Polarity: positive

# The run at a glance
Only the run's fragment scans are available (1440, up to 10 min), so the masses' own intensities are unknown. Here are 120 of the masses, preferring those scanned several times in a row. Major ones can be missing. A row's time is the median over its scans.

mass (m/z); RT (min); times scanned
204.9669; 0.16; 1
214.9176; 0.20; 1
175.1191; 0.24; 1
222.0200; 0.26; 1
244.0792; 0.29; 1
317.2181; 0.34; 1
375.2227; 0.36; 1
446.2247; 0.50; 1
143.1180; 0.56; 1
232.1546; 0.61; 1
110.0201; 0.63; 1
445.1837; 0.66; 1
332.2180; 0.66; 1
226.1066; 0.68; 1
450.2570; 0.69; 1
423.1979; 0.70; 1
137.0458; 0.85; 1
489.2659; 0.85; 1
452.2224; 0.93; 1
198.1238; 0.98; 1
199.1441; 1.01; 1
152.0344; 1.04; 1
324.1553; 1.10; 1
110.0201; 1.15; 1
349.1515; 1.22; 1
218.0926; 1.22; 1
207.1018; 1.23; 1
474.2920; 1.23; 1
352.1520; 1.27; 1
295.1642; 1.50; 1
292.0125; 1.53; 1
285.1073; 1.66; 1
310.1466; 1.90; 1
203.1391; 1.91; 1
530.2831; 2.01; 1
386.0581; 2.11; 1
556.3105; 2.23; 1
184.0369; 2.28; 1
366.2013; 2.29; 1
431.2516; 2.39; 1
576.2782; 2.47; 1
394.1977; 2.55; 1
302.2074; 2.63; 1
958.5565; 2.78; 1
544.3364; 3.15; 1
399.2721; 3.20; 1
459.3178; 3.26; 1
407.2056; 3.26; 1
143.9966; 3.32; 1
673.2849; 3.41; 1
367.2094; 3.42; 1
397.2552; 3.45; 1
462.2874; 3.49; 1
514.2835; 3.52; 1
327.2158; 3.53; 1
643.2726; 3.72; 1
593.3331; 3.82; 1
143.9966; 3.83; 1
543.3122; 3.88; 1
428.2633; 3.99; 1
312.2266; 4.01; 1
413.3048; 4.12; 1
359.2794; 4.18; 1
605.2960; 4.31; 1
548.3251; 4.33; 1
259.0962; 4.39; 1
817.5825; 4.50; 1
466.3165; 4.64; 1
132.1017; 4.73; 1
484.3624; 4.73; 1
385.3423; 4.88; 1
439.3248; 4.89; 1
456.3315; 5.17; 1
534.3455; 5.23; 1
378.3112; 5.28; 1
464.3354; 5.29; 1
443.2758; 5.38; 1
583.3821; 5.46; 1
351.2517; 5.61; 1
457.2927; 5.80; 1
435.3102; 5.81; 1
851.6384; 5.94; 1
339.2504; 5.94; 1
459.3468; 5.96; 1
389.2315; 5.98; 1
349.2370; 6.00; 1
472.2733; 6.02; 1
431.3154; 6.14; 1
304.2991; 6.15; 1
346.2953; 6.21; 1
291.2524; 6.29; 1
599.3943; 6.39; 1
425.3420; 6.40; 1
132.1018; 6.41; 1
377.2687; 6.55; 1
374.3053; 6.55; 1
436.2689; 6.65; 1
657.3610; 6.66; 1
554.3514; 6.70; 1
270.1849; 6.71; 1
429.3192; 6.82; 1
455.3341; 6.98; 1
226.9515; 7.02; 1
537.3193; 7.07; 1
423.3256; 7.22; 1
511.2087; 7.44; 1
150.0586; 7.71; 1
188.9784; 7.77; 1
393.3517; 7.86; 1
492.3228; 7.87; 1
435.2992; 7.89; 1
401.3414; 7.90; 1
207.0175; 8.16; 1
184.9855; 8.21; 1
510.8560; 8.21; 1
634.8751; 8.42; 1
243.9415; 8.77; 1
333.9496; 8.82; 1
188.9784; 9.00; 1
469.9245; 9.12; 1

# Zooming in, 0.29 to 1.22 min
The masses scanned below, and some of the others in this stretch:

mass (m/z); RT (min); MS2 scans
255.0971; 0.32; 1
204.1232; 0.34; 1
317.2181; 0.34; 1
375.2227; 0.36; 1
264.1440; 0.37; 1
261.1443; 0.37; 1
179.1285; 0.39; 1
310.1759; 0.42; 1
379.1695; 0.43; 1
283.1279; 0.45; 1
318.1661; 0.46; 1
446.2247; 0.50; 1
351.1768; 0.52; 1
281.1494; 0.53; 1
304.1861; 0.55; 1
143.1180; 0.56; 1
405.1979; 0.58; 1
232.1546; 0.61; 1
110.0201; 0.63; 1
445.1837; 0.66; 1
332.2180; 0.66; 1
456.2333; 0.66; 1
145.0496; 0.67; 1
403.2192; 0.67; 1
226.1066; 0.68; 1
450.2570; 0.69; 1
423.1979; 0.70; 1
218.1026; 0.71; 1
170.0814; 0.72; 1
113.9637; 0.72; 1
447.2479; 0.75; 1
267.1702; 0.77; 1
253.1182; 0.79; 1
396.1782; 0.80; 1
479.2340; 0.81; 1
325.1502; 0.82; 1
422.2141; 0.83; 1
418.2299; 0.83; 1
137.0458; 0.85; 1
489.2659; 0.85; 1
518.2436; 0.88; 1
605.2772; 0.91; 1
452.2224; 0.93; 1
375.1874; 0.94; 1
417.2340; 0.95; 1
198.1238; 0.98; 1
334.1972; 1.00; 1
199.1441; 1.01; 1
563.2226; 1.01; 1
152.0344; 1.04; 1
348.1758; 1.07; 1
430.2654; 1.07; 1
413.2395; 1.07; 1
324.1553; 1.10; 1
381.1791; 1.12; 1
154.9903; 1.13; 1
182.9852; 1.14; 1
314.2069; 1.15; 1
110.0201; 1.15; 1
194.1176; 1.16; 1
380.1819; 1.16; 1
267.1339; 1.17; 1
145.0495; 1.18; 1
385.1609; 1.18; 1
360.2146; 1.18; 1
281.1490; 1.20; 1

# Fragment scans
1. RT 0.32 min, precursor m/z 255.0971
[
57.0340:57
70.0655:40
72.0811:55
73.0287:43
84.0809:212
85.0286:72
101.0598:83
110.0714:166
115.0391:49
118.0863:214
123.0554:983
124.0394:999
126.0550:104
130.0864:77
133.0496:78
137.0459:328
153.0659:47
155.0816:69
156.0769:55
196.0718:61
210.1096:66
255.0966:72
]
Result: [M]+ of C11H15N2O5; probably Nicotinamide riboside, NC(=O)c1ccc[n+](C2OC(CO)C(O)C2O)c1 or a near isomer.
Fragment ions:
57.0340: C3H5O+
70.0655: C4H8N+
72.0811: C4H10N+
73.0287: C3H5O2+
84.0809: C5H10N+
85.0286: C4H5O2+
101.0598: C5H9O2+
115.0391: C5H7O3+
118.0863: C5H12NO2+
123.0554: C6H7N2O+
124.0394: C6H6NO2+
126.0550: C6H8NO2+
130.0864: C6H12NO2+
133.0496: C5H9O4+
153.0659: C7H9N2O2+
155.0816: C7H11N2O2+
255.0966: C11H15N2O5+ (precursor)
Possible structures (probability):
Nicotinamide riboside, NC(=O)c1ccc[n+](C2OC(CO)C(O)C2O)c1 as [M]+: 0.45
O=C(NC1OC(CO)C(O)C1O)c1ccccn1 as [M+H]+: 0.17
other: 0.38

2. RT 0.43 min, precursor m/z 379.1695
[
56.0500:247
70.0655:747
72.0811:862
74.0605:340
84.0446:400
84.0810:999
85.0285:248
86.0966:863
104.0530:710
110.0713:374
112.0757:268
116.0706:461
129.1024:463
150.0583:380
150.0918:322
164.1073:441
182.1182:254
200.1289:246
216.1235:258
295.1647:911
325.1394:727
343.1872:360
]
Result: Best ion formula, uncertain: C15H27N2O9+.
Fragment ions:
56.0500: C3H6N+
70.0655: C4H8N+
72.0811: C4H10N+
74.0605: C3H8NO+
84.0446: C4H6NO+
84.0810: C5H10N+
85.0285: C4H5O2+
86.0966: C5H12N+
112.0757: C6H10NO+
116.0706: C5H10NO2+
129.1024: C6H13N2O+
150.0918: C9H12NO+
164.1073: C10H14NO+
182.1182: C10H16NO2+
200.1289: C10H18NO3+
216.1235: C10H18NO4+
325.1394: C15H21N2O6+ (3 H2O lost)

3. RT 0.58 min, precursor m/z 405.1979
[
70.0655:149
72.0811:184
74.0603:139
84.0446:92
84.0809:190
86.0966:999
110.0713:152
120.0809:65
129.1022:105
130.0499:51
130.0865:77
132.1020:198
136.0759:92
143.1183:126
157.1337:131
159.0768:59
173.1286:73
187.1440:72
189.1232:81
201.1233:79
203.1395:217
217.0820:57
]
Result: Ion C16H29N4O8+, likely [M+H]+ of C16H28N4O8; structure open.
Fragment ions:
70.0655: C4H8N+
72.0811: C4H10N+
74.0603: C3H8NO+
84.0446: C4H6NO+
84.0809: C5H10N+
86.0966: C5H12N+
110.0713: C5H8N3+
120.0809: C8H10N+
129.1022: C6H13N2O+
130.0499: C5H8NO3+
130.0865: C6H12NO2+
132.1020: C6H14NO2+
136.0759: C8H10NO+
143.1183: C7H15N2O+
157.1337: C8H17N2O+
159.0768: C6H11N2O3+
173.1286: C8H17N2O2+
187.1440: C9H19N2O2+
189.1232: C8H17N2O3+
201.1233: C9H17N2O3+
203.1395: C9H19N2O3+
217.0820: C8H13N2O5+

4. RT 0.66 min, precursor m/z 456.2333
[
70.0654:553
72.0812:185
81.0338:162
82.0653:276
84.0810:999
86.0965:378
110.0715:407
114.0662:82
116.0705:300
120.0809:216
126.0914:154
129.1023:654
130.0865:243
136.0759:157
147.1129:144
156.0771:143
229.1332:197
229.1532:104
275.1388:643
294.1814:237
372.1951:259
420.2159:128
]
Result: Best ion formula, uncertain: C21H34N3O8+.
Fragment ions:
70.0654: C4H8N+
72.0812: C4H10N+
81.0338: C5H5O+
82.0653: C5H8N+
84.0810: C5H10N+
86.0965: C5H12N+
110.0715: C5H8N3+
114.0662: C4H8N3O+
116.0705: C5H10NO2+
120.0809: C8H10N+
126.0914: C7H12NO+
129.1023: C6H13N2O+
130.0865: C6H12NO2+
136.0759: C8H10NO+
147.1129: C6H15N2O2+
156.0771: C6H10N3O2+
229.1332: C14H17N2O+
275.1388: C15H19N2O3+
294.1814: C15H24N3O3+

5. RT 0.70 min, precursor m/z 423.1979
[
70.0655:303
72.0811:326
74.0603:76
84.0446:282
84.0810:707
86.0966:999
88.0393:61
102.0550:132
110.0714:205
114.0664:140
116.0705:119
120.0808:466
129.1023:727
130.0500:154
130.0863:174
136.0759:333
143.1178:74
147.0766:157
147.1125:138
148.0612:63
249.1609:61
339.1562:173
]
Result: Best ion formula, uncertain: C17H31N2O10+.
Fragment ions:
70.0655: C4H8N+
72.0811: C4H10N+
74.0603: C3H8NO+
84.0446: C4H6NO+
84.0810: C5H10N+
86.0966: C5H12N+
88.0393: C3H6NO2+
102.0550: C4H8NO2+
116.0705: C5H10NO2+
120.0808: C8H10N+
129.1023: C6H13N2O+
130.0500: C5H8NO3+
130.0863: C6H12NO2+
136.0759: C8H10NO+
143.1178: C7H15N2O+
147.0766: C5H11N2O3+
147.1125: C6H15N2O2+
148.0612: C5H10NO4+
249.1609: C14H21N2O2+
339.1562: C16H23N2O6+
Possible structures for C17H30N2O10 [M+H]+ (probability):
N-Fructosyl isoleucylglutamate, CCC(C)C(NCC1(O)OCC(O)C(O)C1O)C(=O)NC(CCC(=O)O)C(=O)O: 0.07
CC(C)CC(NCC(=O)C(O)C(O)C(O)CO)C(=O)NC(CCC(=O)O)C(=O)O (in silico): 0.03
other: 0.90

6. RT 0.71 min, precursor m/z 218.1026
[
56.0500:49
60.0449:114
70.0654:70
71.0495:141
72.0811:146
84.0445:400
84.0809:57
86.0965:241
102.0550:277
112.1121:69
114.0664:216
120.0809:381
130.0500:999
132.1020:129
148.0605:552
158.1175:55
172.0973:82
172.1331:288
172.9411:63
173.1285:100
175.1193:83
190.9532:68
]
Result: [M+H]+ of C9H15NO5; a weak lead is 2-(butanoylamino)pentanedioic acid, CCCC(=O)NC(CCC(=O)O)C(=O)O or something close to it.
Fragment ions:
56.0500: C3H6N+
60.0449: C2H6NO+
70.0654: C4H8N+
71.0495: C4H7O+
72.0811: C4H10N+
84.0445: C4H6NO+
84.0809: C5H10N+
86.0965: C5H12N+
102.0550: C4H8NO2+
112.1121: C7H14N+
120.0809: C8H10N+
130.0500: C5H8NO3+ (C4H8O2 lost)
132.1020: C6H14NO2+ (C3H2O3 lost)
148.0605: C5H10NO4+ (C4H6O lost)
172.0973: C8H14NO3+ (CH2O2 lost)
Possible structures for C9H15NO5 [M+H]+ (probability):
2-(butanoylamino)pentanedioic acid, CCCC(=O)NC(CCC(=O)O)C(=O)O: 0.34
other: 0.66

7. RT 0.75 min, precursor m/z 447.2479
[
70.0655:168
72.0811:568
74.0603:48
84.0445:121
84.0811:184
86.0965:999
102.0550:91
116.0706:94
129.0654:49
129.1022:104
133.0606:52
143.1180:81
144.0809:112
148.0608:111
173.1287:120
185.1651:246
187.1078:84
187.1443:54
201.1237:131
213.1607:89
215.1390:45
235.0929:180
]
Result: Fragments with one fitting formula: 173.1287 C8H17N2O2+, 144.0809 C10H10N+, 143.1180 C7H15N2O+, 116.0706 C5H10NO2+, 102.0550 C4H8NO2+, 86.0965 C5H12N+, 84.0811 C5H10N+, 84.0445 C4H6NO+, 72.0811 C4H10N+, 70.0655 C4H8N+. Ranked ion formulas (unconfirmed): C24H35N2O6+ 0.28. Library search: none.

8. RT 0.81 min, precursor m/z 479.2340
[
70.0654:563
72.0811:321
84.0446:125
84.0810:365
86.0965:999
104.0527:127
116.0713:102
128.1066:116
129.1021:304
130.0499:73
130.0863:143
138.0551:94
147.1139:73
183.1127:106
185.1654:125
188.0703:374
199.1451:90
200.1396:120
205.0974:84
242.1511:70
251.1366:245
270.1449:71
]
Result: Best ion formula, uncertain: C19H35N4O10+. This ion alone may not settle the call.
Fragment ions:
70.0654: C4H8N+
72.0811: C4H10N+
84.0446: C4H6NO+
84.0810: C5H10N+
86.0965: C5H12N+
116.0713: C5H10NO2+
128.1066: C7H14NO+
129.1021: C6H13N2O+
130.0499: C5H8NO3+
130.0863: C6H12NO2+
138.0551: C7H8NO2+
183.1127: C9H15N2O2+
185.1654: C10H21N2O+
188.0703: C11H10NO2+
199.1451: C10H19N2O2+
200.1396: C9H18N3O2+
205.0974: C11H13N2O2+
270.1449: C12H20N3O4+

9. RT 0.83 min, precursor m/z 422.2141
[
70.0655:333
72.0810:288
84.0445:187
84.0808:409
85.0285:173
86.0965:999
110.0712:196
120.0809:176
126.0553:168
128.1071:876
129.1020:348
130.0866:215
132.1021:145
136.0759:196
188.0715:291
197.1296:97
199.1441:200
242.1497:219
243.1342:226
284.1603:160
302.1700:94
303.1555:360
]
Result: Losses from the precursor: C6H12O6 to 242.1497. Fragments with one fitting formula: 136.0759 C8H10NO+, 132.1021 C6H14NO2+, 130.0866 C6H12NO2+, 126.0553 C6H8NO2+, 120.0809 C8H10N+, 110.0712 C5H8N3+, 86.0965 C5H12N+, 85.0285 C4H5O2+, 84.0808 C5H10N+, 84.0445 C4H6NO+, 72.0810 C4H10N+, 70.0655 C4H8N+. No formula scored well. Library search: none.

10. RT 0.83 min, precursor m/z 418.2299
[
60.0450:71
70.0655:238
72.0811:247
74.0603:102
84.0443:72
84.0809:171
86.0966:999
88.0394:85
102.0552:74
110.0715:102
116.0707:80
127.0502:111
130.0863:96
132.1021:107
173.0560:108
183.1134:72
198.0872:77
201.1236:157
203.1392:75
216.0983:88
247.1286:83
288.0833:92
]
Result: Fragments with one fitting formula: 132.1021 C6H14NO2+, 127.0502 C5H7N2O2+, 116.0707 C5H10NO2+, 102.0552 C4H8NO2+, 88.0394 C3H6NO2+, 86.0966 C5H12N+, 84.0809 C5H10N+, 84.0443 C4H6NO+, 74.0603 C3H8NO+, 72.0811 C4H10N+, 70.0655 C4H8N+, 60.0450 C2H6NO+. Ranked ion formulas (unconfirmed): C17H32N5O7+ 0.15. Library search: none.

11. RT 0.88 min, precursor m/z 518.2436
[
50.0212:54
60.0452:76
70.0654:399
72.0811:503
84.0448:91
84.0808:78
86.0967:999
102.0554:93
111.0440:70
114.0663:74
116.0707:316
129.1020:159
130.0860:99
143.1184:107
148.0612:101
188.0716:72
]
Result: Fragments with one fitting formula: 143.1184 C7H15N2O+, 116.0707 C5H10NO2+, 114.0663 C4H8N3O+, 102.0554 C4H8NO2+, 86.0967 C5H12N+, 84.0808 C5H10N+, 84.0448 C4H6NO+, 72.0811 C4H10N+, 70.0654 C4H8N+, 60.0452 C2H6NO+. Ranked ion formulas (unconfirmed): C33H32N3O3+ 0.10. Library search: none.

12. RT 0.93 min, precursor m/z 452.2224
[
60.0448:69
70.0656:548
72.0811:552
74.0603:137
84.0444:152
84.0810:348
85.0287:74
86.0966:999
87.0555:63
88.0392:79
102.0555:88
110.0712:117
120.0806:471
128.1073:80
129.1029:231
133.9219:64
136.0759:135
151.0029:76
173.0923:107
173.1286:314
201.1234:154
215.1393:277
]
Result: Fragments with one fitting formula: 173.0923 C7H13N2O3+, 136.0759 C8H10NO+, 129.1029 C6H13N2O+, 128.1073 C7H14NO+, 120.0806 C8H10N+, 110.0712 C5H8N3+, 102.0555 C4H8NO2+, 88.0392 C3H6NO2+, 87.0555 C3H7N2O+, 86.0966 C5H12N+, 85.0287 C4H5O2+, 84.0810 C5H10N+, 84.0444 C4H6NO+, 74.0603 C3H8NO+, 72.0811 C4H10N+, 70.0656 C4H8N+, 60.0448 C2H6NO+. Ranked ion formulas (unconfirmed): C22H34N3O5S+ 0.09. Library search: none.

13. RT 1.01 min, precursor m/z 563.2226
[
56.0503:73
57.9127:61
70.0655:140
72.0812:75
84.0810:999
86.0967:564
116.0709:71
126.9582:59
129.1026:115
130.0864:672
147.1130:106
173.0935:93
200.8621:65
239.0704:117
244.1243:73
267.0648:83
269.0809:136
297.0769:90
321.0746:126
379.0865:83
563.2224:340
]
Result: Best ion formula, uncertain: C27H35N2O11+.
Fragment ions:
56.0503: C3H6N+
70.0655: C4H8N+
72.0812: C4H10N+
84.0810: C5H10N+
86.0967: C5H12N+
116.0709: C5H10NO2+
129.1026: C6H13N2O+
130.0864: C6H12NO2+
147.1130: C6H15N2O2+
239.0704: C15H11O3+
267.0648: C16H11O4+
269.0809: C16H13O4+
297.0769: C17H13O5+
563.2224: C27H35N2O11+ (precursor)

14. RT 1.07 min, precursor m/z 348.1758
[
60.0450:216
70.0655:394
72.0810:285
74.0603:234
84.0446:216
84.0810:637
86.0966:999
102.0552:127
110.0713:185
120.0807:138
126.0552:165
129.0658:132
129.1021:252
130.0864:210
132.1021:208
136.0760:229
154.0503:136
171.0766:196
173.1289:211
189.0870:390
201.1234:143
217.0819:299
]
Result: Ion C14H26N3O7+, likely [M+H]+ of C14H25N3O7; structure open.
Fragment ions:
60.0450: C2H6NO+
70.0655: C4H8N+
72.0810: C4H10N+
74.0603: C3H8NO+
84.0446: C4H6NO+
84.0810: C5H10N+
86.0966: C5H12N+
102.0552: C4H8NO2+
110.0713: C5H8N3+
120.0807: C8H10N+
126.0552: C6H8NO2+
129.0658: C5H9N2O2+
129.1021: C6H13N2O+
130.0864: C6H12NO2+
132.1021: C6H14NO2+
136.0760: C8H10NO+
154.0503: C7H8NO3+
171.0766: C7H11N2O3+
173.1289: C8H17N2O2+
189.0870: C7H13N2O4+
201.1234: C9H17N2O3+
217.0819: C8H13N2O5+
Possible structures for C14H25N3O7 [M+H]+ (probability):
Thr-Asp-Leu, CC(C)CC(NC(=O)C(CC(=O)O)NC(=O)C(N)C(C)O)C(=O)O: 0.08
Thr-Asp-Ile, CCC(C)C(NC(=O)C(CC(=O)O)NC(=O)C(N)C(C)O)C(=O)O: 0.05
Ser-Glu-Leu, CC(C)CC(NC(=O)C(CCC(=O)O)NC(=O)C(N)CO)C(=O)O: 0.05
other: 0.82

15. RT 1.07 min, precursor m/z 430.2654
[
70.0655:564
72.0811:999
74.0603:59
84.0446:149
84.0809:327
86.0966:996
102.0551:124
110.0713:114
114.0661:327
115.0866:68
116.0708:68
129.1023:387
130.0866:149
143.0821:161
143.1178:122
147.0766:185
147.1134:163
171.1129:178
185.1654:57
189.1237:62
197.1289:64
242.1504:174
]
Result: Ion C19H36N5O6+, likely [M+H]+ of C19H35N5O6; structure open. A better scan would help confirm this.
Fragment ions:
70.0655: C4H8N+
72.0811: C4H10N+
74.0603: C3H8NO+
84.0446: C4H6NO+
84.0809: C5H10N+
86.0966: C5H12N+
102.0551: C4H8NO2+
110.0713: C5H8N3+
114.0661: C4H8N3O+
115.0866: C5H11N2O+
129.1023: C6H13N2O+
130.0866: C6H12NO2+
143.0821: C6H11N2O2+
143.1178: C7H15N2O+
147.0766: C5H11N2O3+
147.1134: C6H15N2O2+
171.1129: C8H15N2O2+
185.1654: C10H21N2O+
189.1237: C8H17N2O3+
197.1289: C10H17N2O2+
242.1504: C11H20N3O3+

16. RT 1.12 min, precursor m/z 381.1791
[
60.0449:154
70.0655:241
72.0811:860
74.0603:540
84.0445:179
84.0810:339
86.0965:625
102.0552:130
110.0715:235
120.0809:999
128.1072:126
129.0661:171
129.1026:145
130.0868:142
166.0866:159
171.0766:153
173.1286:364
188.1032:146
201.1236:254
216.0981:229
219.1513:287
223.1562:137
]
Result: Fragments with one fitting formula: 171.0766 C7H11N2O3+, 130.0868 C6H12NO2+, 129.1026 C6H13N2O+, 129.0661 C5H9N2O2+, 128.1072 C7H14NO+, 120.0809 C8H10N+, 102.0552 C4H8NO2+, 86.0965 C5H12N+, 84.0810 C5H10N+, 84.0445 C4H6NO+, 74.0603 C3H8NO+, 72.0811 C4H10N+, 70.0655 C4H8N+, 60.0449 C2H6NO+. Ranked ion formulas (unconfirmed): C14H29N4O6S+ 0.09. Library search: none.

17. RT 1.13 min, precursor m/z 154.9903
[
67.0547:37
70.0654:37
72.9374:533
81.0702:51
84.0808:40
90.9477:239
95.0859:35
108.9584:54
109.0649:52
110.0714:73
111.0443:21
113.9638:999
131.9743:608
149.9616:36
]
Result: Likely inorganic or metal-containing ion.

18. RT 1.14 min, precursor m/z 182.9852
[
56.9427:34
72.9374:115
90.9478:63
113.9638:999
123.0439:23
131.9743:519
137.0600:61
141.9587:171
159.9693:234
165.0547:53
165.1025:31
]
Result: Likely inorganic or metal-containing ion.

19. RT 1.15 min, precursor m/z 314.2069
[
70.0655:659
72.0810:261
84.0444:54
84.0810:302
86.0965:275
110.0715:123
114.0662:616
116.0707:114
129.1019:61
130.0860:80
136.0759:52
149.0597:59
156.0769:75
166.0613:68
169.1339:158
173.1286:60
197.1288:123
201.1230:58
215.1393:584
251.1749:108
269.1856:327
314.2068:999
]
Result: Ion C15H28N3O4+, likely [M+H]+ of C15H27N3O4; structure open.
Fragment ions:
70.0655: C4H8N+
72.0810: C4H10N+
84.0444: C4H6NO+
84.0810: C5H10N+
86.0965: C5H12N+
110.0715: C5H8N3+
114.0662: C4H8N3O+
129.1019: C6H13N2O+
130.0860: C6H12NO2+
136.0759: C8H10NO+
149.0597: C9H9O2+
156.0769: C6H10N3O2+
166.0613: C7H8N3O2+
169.1339: C9H17N2O+
173.1286: C8H17N2O2+
197.1288: C10H17N2O2+
201.1230: C9H17N2O3+
215.1393: C10H19N2O3+ (C5H9NO lost)
251.1749: C14H23N2O2+ (CH5NO2 lost)
269.1856: C14H25N2O3+ (CH3NO lost)
314.2068: C15H28N3O4+ (precursor)

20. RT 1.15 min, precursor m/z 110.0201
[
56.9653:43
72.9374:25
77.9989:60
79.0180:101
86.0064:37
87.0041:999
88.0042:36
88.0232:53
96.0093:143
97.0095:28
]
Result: Likely inorganic or metal-containing ion. A better scan would help confirm this.

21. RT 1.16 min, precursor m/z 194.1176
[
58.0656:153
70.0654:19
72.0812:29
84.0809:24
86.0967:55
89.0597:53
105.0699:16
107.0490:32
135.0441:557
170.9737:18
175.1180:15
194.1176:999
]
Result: Tentatively (4-carboxyphenyl)methyl-trimethylazanium, C[N+](C)(C)Cc1ccc(C(=O)O)cc1 (C11H16NO2, [M]+).
Fragment ions:
58.0656: C3H8N+
72.0812: C4H10N+
84.0809: C5H10N+
86.0967: C5H12N+
107.0490: C7H7O+ (C4H9NO lost)
135.0441: C8H7O2+ (C3H9N lost)
194.1176: C11H16NO2+ (precursor)
Possible structures for C11H16NO2 [M]+ (probability):
(4-carboxyphenyl)methyl-trimethylazanium, C[N+](C)(C)Cc1ccc(C(=O)O)cc1: 0.55
(3-carboxyphenyl)methyl-trimethylazanium, C[N+](C)(C)Cc1cccc(C(=O)O)c1: 0.06
other: 0.39

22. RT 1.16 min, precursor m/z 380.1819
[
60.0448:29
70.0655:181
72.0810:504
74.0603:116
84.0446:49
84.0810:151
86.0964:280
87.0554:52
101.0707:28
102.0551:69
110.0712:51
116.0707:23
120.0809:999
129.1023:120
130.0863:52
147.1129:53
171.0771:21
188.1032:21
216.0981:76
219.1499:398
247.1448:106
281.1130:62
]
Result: [M+H]+ of C18H25N3O6; a weak lead is Val-Phe-Asp, CC(C)C(N)C(=O)NC(Cc1ccccc1)C(=O)NC(CC(=O)O)C(=O)O or something close to it.
Fragment ions:
70.0655: C4H8N+
72.0810: C4H10N+
74.0603: C3H8NO+
84.0446: C4H6NO+
84.0810: C5H10N+
86.0964: C5H12N+
87.0554: C3H7N2O+
102.0551: C4H8NO2+
110.0712: C5H8N3+
120.0809: C8H10N+
129.1023: C6H13N2O+
130.0863: C6H12NO2+
147.1129: C6H15N2O2+
216.0981: C8H14N3O4+
219.1499: C13H19N2O+
247.1448: C14H19N2O2+
281.1130: C13H17N2O5+ (C5H9NO lost)

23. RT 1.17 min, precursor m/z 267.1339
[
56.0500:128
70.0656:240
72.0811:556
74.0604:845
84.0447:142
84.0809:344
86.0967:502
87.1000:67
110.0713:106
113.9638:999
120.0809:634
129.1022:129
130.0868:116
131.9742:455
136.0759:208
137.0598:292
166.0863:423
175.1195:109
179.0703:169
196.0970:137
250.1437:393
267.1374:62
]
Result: Composition C13H19N2O4+; not identified further.
Fragment ions:
56.0500: C3H6N+
70.0656: C4H8N+
72.0811: C4H10N+
74.0604: C3H8NO+
84.0447: C4H6NO+
84.0809: C5H10N+
86.0967: C5H12N+
120.0809: C8H10N+
129.1022: C6H13N2O+
130.0868: C6H12NO2+
136.0759: C8H10NO+
137.0598: C8H9O2+
166.0863: C9H12NO2+
179.0703: C10H11O3+ (C3H8N2O lost)
196.0970: C10H14NO3+ (C3H5NO lost)

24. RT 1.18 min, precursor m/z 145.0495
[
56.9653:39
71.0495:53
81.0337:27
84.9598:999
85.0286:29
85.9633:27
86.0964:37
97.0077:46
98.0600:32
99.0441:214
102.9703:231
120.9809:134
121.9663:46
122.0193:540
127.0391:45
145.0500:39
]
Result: Best ion formula, uncertain: C6H9O4+. Much of the strong signal is not assigned to this ion.

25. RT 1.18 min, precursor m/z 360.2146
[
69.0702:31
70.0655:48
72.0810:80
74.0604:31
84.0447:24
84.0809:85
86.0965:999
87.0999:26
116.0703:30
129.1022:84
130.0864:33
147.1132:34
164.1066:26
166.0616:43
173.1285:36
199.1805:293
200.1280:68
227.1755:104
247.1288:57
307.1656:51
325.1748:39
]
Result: [M+H]+ of C16H29N3O6; a weak lead is Leu-Leu-Asp, CC(C)CC(N)C(=O)NC(CC(C)C)C(=O)NC(CC(=O)O)C(=O)O or something close to it.
Fragment ions:
70.0655: C4H8N+
72.0810: C4H10N+
84.0809: C5H10N+
86.0965: C5H12N+
129.1022: C6H13N2O+
166.0616: C7H8N3O2+
199.1805: C11H23N2O+
200.1280: C10H18NO3+
227.1755: C12H23N2O2+
247.1288: C10H19N2O5+
307.1656: C16H23N2O4+ (2 H2O + NH3 lost)
Possible structures for C16H29N3O6 [M+H]+ (probability):
Leu-Leu-Asp, CC(C)CC(N)C(=O)NC(CC(C)C)C(=O)NC(CC(=O)O)C(=O)O: 0.30
Leu-Ile-Asp, CCC(C)C(NC(=O)C(N)CC(C)C)C(=O)NC(CC(=O)O)C(=O)O: 0.07
Ile-Leu-Asp, CCC(C)C(N)C(=O)NC(CC(C)C)C(=O)NC(CC(=O)O)C(=O)O: 0.05
Ile-Ile-Asp, CCC(C)C(N)C(=O)NC(C(=O)NC(CC(=O)O)C(=O)O)C(C)CC: 0.05
other: 0.53

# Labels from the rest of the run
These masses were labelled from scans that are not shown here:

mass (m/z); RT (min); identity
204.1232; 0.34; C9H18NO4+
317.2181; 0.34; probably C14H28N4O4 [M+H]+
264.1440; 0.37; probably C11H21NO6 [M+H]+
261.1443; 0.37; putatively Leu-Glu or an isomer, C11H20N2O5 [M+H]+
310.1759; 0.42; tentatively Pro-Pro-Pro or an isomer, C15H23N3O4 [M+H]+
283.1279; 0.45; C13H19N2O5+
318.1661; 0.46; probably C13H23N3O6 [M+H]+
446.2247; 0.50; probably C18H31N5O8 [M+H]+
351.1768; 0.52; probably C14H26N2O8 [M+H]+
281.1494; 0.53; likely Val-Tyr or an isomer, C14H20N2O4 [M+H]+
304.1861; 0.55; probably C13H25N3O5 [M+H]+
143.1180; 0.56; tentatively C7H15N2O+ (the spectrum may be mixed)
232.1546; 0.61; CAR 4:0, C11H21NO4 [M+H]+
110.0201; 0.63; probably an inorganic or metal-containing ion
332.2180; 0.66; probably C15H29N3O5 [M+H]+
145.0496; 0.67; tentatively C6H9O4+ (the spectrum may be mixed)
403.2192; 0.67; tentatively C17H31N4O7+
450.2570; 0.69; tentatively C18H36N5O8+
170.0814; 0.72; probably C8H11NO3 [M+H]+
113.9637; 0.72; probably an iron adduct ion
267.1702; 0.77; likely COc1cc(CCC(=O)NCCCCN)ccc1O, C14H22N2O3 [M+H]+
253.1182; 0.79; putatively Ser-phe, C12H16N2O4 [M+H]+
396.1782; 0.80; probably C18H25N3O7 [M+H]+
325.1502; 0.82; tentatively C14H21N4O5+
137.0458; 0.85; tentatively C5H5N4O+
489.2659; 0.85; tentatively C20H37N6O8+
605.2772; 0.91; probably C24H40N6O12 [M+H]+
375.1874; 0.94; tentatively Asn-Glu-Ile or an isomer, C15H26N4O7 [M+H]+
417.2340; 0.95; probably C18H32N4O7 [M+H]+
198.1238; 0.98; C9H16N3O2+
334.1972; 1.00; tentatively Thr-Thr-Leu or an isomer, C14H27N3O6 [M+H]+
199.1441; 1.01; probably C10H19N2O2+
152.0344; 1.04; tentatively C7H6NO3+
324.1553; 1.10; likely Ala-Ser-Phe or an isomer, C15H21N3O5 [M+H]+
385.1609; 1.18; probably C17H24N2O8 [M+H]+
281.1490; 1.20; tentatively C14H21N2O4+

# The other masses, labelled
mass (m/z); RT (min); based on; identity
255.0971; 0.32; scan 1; likely Nicotinamide riboside or an isomer, C11H15N2O5 [M]+
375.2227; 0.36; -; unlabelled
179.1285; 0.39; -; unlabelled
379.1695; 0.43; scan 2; tentatively C15H27N2O9+
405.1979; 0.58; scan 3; probably C16H28N4O8 [M+H]+
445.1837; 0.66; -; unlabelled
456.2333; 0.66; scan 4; tentatively C21H34N3O8+
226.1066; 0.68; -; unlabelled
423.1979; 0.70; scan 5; tentatively C17H31N2O10+
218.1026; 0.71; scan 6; tentatively 2-(butanoylamino)pentanedioic acid or an isomer, C9H15NO5 [M+H]+
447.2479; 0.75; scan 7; unlabelled
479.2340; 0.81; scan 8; tentatively C19H35N4O10+
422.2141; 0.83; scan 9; unlabelled
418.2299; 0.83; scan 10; unlabelled
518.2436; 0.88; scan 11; unlabelled
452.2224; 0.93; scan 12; unlabelled
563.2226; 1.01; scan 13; tentatively C27H35N2O11+
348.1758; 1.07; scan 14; probably C14H25N3O7 [M+H]+
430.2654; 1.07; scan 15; probably C19H35N5O6 [M+H]+
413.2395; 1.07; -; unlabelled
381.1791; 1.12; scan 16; unlabelled
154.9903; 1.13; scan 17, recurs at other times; probably an inorganic or metal-containing ion (perhaps background, or a peak's tail)
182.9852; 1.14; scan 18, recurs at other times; probably an inorganic or metal-containing ion (perhaps background, or a peak's tail)
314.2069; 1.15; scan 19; probably C15H27N3O4 [M+H]+
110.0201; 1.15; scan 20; probably an inorganic or metal-containing ion
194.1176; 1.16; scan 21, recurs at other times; tentatively (4-carboxyphenyl)methyl-trimethylazanium, C11H16NO2 [M]+, usually a lab contaminant (perhaps background, or a peak's tail)
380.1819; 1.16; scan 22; tentatively Val-Phe-Asp or an isomer, C18H25N3O6 [M+H]+
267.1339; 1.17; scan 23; C13H19N2O4+
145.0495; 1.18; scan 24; tentatively C6H9O4+ (the spectrum may be mixed)
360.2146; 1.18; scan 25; tentatively Leu-Leu-Asp or an isomer, C16H29N3O6 [M+H]+